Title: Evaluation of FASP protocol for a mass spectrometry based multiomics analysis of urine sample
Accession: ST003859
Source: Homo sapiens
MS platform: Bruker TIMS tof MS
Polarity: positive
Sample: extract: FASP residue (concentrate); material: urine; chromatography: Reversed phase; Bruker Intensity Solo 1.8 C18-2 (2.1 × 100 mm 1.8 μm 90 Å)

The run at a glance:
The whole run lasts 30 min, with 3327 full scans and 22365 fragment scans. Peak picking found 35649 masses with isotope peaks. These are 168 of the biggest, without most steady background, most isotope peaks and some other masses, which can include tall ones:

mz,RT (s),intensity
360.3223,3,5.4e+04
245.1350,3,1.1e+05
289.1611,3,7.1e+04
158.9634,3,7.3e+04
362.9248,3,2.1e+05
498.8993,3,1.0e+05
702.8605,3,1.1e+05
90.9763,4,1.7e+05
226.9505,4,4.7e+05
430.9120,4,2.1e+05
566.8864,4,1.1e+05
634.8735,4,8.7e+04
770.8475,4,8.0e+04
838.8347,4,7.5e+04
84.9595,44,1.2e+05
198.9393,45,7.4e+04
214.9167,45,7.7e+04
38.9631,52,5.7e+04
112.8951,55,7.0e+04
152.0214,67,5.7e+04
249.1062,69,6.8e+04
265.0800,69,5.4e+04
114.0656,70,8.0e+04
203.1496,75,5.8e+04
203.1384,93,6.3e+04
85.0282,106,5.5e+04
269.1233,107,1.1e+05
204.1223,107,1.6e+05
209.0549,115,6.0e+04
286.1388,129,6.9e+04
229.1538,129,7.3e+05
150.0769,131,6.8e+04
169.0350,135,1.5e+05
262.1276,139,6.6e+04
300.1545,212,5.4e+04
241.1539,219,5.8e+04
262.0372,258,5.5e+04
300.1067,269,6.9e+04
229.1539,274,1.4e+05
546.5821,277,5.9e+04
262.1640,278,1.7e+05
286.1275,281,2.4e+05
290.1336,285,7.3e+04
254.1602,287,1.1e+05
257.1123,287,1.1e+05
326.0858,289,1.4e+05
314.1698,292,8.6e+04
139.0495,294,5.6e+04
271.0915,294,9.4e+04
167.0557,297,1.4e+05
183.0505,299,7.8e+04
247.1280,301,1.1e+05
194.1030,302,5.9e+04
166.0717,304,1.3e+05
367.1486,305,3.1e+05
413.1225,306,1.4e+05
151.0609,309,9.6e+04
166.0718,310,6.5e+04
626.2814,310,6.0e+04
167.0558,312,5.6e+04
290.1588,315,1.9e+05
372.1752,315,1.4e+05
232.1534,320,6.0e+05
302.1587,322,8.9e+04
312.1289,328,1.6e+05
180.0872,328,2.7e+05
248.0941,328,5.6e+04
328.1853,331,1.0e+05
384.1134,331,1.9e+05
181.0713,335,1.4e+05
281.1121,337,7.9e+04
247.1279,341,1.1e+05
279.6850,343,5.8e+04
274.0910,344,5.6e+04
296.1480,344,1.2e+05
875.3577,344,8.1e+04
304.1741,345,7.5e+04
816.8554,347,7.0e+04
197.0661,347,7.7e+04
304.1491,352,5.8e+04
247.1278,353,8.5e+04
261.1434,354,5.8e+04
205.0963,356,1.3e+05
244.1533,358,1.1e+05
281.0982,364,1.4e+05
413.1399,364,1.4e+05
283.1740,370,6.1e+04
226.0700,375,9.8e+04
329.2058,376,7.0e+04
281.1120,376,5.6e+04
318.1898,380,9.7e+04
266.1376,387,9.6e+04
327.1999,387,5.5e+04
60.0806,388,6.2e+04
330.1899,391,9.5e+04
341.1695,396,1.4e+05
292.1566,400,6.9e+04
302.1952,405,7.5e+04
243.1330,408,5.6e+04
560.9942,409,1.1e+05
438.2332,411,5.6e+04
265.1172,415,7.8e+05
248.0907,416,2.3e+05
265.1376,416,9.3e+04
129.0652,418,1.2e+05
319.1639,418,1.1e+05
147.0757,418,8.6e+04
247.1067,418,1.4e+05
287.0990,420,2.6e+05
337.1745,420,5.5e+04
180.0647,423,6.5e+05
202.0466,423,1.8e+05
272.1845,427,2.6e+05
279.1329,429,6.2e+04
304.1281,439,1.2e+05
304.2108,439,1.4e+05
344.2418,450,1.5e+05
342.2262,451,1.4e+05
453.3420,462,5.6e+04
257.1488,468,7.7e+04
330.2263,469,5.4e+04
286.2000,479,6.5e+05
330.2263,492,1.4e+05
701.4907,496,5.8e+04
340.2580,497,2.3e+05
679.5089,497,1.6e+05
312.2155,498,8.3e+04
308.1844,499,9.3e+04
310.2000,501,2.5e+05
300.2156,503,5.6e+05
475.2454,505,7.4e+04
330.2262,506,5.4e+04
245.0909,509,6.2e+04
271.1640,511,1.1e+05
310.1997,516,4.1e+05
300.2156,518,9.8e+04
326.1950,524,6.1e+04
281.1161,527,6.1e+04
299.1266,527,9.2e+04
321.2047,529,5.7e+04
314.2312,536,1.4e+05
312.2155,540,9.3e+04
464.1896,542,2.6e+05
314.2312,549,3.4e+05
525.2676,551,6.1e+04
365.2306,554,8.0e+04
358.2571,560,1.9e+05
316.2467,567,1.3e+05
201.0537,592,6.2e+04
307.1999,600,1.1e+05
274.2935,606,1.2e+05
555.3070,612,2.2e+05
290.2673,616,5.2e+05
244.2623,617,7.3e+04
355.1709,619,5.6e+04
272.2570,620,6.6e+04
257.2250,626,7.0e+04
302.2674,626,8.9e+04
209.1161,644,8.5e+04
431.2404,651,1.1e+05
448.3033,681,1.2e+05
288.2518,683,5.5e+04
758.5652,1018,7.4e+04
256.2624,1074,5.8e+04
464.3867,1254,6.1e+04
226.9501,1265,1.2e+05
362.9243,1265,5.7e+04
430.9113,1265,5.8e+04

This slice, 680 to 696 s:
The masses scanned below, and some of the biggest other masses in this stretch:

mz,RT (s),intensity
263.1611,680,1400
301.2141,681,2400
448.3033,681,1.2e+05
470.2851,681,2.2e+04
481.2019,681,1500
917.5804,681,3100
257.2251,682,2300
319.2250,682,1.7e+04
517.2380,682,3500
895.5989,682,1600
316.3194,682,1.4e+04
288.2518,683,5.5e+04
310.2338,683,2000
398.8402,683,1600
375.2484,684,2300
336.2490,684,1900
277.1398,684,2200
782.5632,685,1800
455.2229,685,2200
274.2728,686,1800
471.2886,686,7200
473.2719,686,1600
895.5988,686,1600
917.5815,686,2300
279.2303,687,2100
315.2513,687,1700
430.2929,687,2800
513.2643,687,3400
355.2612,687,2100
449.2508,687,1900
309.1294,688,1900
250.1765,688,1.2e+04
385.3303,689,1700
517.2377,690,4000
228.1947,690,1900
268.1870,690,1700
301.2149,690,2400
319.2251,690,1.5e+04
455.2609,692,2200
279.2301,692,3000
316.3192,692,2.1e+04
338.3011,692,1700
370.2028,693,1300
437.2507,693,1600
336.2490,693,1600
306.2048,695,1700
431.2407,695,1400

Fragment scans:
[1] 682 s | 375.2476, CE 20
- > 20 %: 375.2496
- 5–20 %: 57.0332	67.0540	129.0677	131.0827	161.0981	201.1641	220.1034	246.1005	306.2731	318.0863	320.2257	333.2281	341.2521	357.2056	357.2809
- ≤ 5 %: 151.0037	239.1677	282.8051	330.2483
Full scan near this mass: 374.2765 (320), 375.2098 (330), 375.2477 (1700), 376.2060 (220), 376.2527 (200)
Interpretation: Fragments with one fitting formula: 67.0540 C5H7+, 57.0332 C3H5O+.

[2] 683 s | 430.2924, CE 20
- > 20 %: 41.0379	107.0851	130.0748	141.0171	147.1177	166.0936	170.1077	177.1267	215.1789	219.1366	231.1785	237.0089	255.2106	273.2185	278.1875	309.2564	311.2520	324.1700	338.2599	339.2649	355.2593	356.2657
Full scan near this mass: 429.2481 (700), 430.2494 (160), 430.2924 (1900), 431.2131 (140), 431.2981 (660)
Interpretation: Tentative composition C26H40NO4+. A better scan would help confirm this.
Peak formulas, by exact mass: 41.0379 = C3H5+; 107.0851 = C8H11+; 141.0171 = C6H5O4+; 170.1077 = C13H14+•; 177.1267 = C12H17O+; 215.1789 = C16H23+; 219.1366 = C14H19O2+; 255.2106 = C19H27+; 278.1875 = C17H26O3+•; 309.2564 = C23H33+; 338.2599 = C24H34O+•

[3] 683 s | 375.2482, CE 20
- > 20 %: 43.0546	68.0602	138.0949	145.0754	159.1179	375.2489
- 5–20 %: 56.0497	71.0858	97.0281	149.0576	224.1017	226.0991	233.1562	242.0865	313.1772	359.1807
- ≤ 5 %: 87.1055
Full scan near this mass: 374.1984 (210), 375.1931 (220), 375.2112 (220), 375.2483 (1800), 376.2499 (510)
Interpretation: Fragments with one fitting formula: 145.0754 C9H9N2+, 97.0281 C5H5O2+, 71.0858 C5H11+, 56.0497 C3H6N+, 43.0546 C3H7+.

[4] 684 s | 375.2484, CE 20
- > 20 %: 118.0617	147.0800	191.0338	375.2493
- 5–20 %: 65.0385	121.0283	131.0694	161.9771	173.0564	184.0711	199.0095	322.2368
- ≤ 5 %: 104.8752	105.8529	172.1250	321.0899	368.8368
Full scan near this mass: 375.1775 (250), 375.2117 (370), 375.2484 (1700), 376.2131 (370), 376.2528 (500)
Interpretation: Tentative formulas, best first: C21H36NaO4+ 0.12. Fragments with one fitting formula: 131.0694 C6H11O3+, 65.0385 C5H5+.

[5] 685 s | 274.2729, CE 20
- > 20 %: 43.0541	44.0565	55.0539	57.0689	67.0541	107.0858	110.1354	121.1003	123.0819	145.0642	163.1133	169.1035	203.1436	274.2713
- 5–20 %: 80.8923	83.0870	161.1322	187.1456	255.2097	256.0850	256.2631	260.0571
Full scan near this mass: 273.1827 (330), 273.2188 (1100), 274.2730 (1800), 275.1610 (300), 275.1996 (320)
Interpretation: Losses from the precursor: H2O to 256.2631. Fragments with one fitting formula: 67.0541 C5H7+, 55.0539 C4H7+, 43.0541 C3H7+.

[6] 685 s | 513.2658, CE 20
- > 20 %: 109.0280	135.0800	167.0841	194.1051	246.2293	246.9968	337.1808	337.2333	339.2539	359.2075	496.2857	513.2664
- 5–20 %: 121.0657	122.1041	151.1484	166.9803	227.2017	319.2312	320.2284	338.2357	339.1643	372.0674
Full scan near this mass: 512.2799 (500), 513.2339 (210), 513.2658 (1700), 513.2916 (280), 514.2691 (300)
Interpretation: Losses from the precursor: C6H8O6 to 337.2333. Fragments with one fitting formula: 135.0800 C9H11O+, 109.0280 C6H5O2+.

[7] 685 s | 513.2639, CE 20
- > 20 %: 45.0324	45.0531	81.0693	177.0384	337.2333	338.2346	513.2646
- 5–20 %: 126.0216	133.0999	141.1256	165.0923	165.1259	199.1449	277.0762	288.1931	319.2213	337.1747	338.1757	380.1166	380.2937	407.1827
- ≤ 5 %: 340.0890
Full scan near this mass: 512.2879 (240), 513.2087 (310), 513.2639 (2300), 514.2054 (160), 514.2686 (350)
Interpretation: Losses from the precursor: C6H8O6 to 337.2333. Fragments with one fitting formula: 81.0693 C6H9+.

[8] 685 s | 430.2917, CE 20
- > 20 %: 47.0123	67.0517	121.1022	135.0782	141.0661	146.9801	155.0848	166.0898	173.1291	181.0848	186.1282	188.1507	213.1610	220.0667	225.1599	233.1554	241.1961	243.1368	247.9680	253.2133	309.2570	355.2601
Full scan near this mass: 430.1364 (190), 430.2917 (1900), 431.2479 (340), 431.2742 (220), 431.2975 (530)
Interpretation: Tentative composition C26H40NO4+. A better scan would help confirm this. Some main peaks are unassigned, so the spectrum may be mixed.

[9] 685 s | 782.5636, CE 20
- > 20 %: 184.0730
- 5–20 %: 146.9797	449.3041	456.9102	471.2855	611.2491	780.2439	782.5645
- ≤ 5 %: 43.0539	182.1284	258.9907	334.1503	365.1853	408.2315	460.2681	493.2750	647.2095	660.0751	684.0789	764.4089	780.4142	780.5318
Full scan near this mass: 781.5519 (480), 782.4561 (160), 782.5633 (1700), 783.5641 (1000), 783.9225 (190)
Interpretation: Tentative composition C42H82NNaO8P+.
Peak formulas, by exact mass: 43.0539 = C3H7+; 471.2855 = C25H44O6P+; 782.5645 = C42H82NNaO8P+ precursor

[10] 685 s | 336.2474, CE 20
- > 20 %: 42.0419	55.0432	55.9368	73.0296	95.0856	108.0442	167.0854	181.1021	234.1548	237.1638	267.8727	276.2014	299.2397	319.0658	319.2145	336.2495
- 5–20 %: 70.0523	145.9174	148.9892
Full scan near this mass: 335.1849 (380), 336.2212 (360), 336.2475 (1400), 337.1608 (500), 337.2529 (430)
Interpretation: Fragments with one fitting formula: 108.0442 C6H6NO+, 95.0856 C7H11+.

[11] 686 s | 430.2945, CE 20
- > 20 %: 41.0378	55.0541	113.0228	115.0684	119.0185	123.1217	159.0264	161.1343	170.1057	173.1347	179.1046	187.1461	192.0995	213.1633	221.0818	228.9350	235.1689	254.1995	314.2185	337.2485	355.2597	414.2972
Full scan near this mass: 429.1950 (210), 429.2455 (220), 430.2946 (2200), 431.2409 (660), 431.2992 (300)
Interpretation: Tentative composition C26H40NO4+. A better scan would help confirm this. Some main peaks are unassigned, so the spectrum may be mixed.

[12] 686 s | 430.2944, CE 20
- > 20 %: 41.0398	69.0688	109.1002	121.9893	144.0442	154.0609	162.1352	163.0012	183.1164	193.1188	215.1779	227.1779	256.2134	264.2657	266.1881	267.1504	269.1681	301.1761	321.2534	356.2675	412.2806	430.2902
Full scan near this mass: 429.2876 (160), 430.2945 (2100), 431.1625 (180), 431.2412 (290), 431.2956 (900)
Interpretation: Fragments with one fitting formula: 154.0609 C6H8N3O2+, 109.1002 C8H13+.

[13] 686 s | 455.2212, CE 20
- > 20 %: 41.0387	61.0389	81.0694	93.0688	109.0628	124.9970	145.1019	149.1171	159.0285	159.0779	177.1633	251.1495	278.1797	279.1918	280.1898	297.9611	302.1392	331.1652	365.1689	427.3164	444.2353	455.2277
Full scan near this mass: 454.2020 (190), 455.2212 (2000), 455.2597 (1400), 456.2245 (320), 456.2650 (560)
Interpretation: Fragments with one fitting formula: 159.0285 C6H7O5+, 149.1171 C7H17O3+, 81.0694 C6H9+, 41.0387 C3H5+.

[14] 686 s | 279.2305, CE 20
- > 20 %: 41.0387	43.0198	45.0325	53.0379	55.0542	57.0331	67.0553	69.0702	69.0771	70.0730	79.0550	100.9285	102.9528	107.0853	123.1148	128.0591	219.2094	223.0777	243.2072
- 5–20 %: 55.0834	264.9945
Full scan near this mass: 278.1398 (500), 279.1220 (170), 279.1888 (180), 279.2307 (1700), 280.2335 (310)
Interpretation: Tentative composition C18H31O2+. Possibly formed in the source.

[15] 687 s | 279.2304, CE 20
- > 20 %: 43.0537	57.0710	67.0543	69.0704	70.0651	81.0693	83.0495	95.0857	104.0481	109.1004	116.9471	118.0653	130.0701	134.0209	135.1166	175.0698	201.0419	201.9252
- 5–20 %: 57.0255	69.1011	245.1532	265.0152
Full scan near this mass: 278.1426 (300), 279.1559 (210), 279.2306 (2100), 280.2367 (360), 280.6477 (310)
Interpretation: Fragments with one fitting formula: 135.1166 C10H15+, 109.1004 C8H13+, 95.0857 C7H11+, 81.0693 C6H9+, 70.0651 C4H8N+, 67.0543 C5H7+, 43.0537 C3H7+.

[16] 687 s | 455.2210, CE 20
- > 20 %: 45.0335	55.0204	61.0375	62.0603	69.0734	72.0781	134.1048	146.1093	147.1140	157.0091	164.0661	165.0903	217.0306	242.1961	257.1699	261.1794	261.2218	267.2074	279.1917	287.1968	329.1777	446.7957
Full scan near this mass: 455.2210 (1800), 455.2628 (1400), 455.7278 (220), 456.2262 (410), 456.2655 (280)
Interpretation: Fragments with one fitting formula: 62.0603 C2H8NO+, 45.0335 C2H5O+. The spectrum may be mixed.

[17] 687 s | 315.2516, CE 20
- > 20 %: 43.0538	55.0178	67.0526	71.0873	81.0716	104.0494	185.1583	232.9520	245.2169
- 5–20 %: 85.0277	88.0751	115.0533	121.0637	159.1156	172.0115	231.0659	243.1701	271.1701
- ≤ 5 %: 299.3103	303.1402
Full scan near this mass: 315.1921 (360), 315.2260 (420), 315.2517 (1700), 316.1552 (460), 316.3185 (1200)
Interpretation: Tentative composition C18H35O4+. The call may need more than this one scan. Some main peaks are unassigned, so the spectrum may be mixed.

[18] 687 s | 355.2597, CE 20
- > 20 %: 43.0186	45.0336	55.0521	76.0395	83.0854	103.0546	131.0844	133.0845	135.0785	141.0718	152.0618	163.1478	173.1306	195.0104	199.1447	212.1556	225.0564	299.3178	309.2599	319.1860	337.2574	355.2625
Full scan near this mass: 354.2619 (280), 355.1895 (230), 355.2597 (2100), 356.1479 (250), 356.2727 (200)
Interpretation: Fragments with one fitting formula: 163.1478 C12H19+, 131.0844 C10H11+, 83.0854 C6H11+, 76.0395 C2H6NO2+, 45.0336 C2H5O+.

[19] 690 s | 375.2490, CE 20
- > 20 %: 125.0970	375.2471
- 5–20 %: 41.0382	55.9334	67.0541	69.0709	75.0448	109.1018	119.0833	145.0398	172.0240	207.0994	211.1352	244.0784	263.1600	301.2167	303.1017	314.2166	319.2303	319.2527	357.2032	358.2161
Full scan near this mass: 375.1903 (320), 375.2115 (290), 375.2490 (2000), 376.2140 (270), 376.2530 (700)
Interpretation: Fragments with one fitting formula: 172.0240 C6H6NO5+, 67.0541 C5H7+, 41.0382 C3H5+.

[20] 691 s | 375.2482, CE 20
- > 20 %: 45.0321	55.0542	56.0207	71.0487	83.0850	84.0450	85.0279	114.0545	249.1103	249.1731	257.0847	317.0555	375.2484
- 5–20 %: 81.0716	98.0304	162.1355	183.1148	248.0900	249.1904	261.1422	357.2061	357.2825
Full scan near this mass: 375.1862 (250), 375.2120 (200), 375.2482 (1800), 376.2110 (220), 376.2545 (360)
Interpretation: Fragments with one fitting formula: 114.0545 C5H8NO2+, 85.0279 C4H5O2+, 83.0850 C6H11+, 71.0487 C4H7O+, 55.0542 C4H7+.

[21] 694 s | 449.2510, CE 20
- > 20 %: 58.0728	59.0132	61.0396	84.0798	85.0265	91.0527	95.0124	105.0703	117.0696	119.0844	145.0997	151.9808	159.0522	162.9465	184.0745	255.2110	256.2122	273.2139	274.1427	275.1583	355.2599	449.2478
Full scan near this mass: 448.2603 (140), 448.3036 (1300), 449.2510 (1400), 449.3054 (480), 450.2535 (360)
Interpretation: Fragments with one fitting formula: 117.0696 C9H9+, 95.0124 C5H3O2+, 59.0132 C2H3O2+.

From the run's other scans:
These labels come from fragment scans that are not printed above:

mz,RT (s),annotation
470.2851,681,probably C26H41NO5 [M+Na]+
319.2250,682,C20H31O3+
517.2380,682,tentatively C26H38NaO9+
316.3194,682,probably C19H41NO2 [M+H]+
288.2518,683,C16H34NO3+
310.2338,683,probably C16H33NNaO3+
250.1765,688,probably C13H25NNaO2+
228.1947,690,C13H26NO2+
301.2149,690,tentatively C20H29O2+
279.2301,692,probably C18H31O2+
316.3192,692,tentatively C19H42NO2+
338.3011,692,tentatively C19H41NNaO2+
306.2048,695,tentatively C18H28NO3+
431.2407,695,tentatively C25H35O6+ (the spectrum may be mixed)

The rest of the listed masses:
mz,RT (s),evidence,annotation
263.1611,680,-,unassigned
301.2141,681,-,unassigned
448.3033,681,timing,probably [M+H]+ of the molecule that gives 470.2851 (C26H41NO5)
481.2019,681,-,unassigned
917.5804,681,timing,probably [2M+Na]+ of the molecule that gives 470.2851 (C26H41NO5)
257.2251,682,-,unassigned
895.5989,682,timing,probably [2M+H]+ of the molecule that gives 470.2851 (C26H41NO5)
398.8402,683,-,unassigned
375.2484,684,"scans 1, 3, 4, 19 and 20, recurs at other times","unassigned (perhaps background, or a peak's tail)"
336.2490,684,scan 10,unassigned
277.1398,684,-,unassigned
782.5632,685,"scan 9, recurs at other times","tentatively C42H82NNaO8P+ (perhaps background, or a peak's tail)"
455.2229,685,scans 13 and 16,unassigned
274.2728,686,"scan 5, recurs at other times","unassigned (perhaps background, or a peak's tail)"
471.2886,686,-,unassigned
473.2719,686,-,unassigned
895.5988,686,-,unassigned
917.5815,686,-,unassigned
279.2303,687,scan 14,tentatively C18H31O2+
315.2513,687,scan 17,tentatively C18H35O4+ (the spectrum may be mixed)
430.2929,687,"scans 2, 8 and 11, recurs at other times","tentatively C26H40NO4+ (perhaps background, or a peak's tail)"
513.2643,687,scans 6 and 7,unassigned
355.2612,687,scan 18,unassigned
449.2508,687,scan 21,unassigned
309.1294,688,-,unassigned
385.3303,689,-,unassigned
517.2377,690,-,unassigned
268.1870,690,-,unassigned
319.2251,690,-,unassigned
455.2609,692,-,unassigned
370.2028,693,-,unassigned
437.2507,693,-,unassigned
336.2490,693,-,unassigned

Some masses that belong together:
- At 681 s, 4 masses probably come from one molecule, C26H41NO5: 470.2851 [M+Na]+, 448.3033 [M+H]+, 895.5989 [2M+H]+ and 917.5804 [2M+Na]+.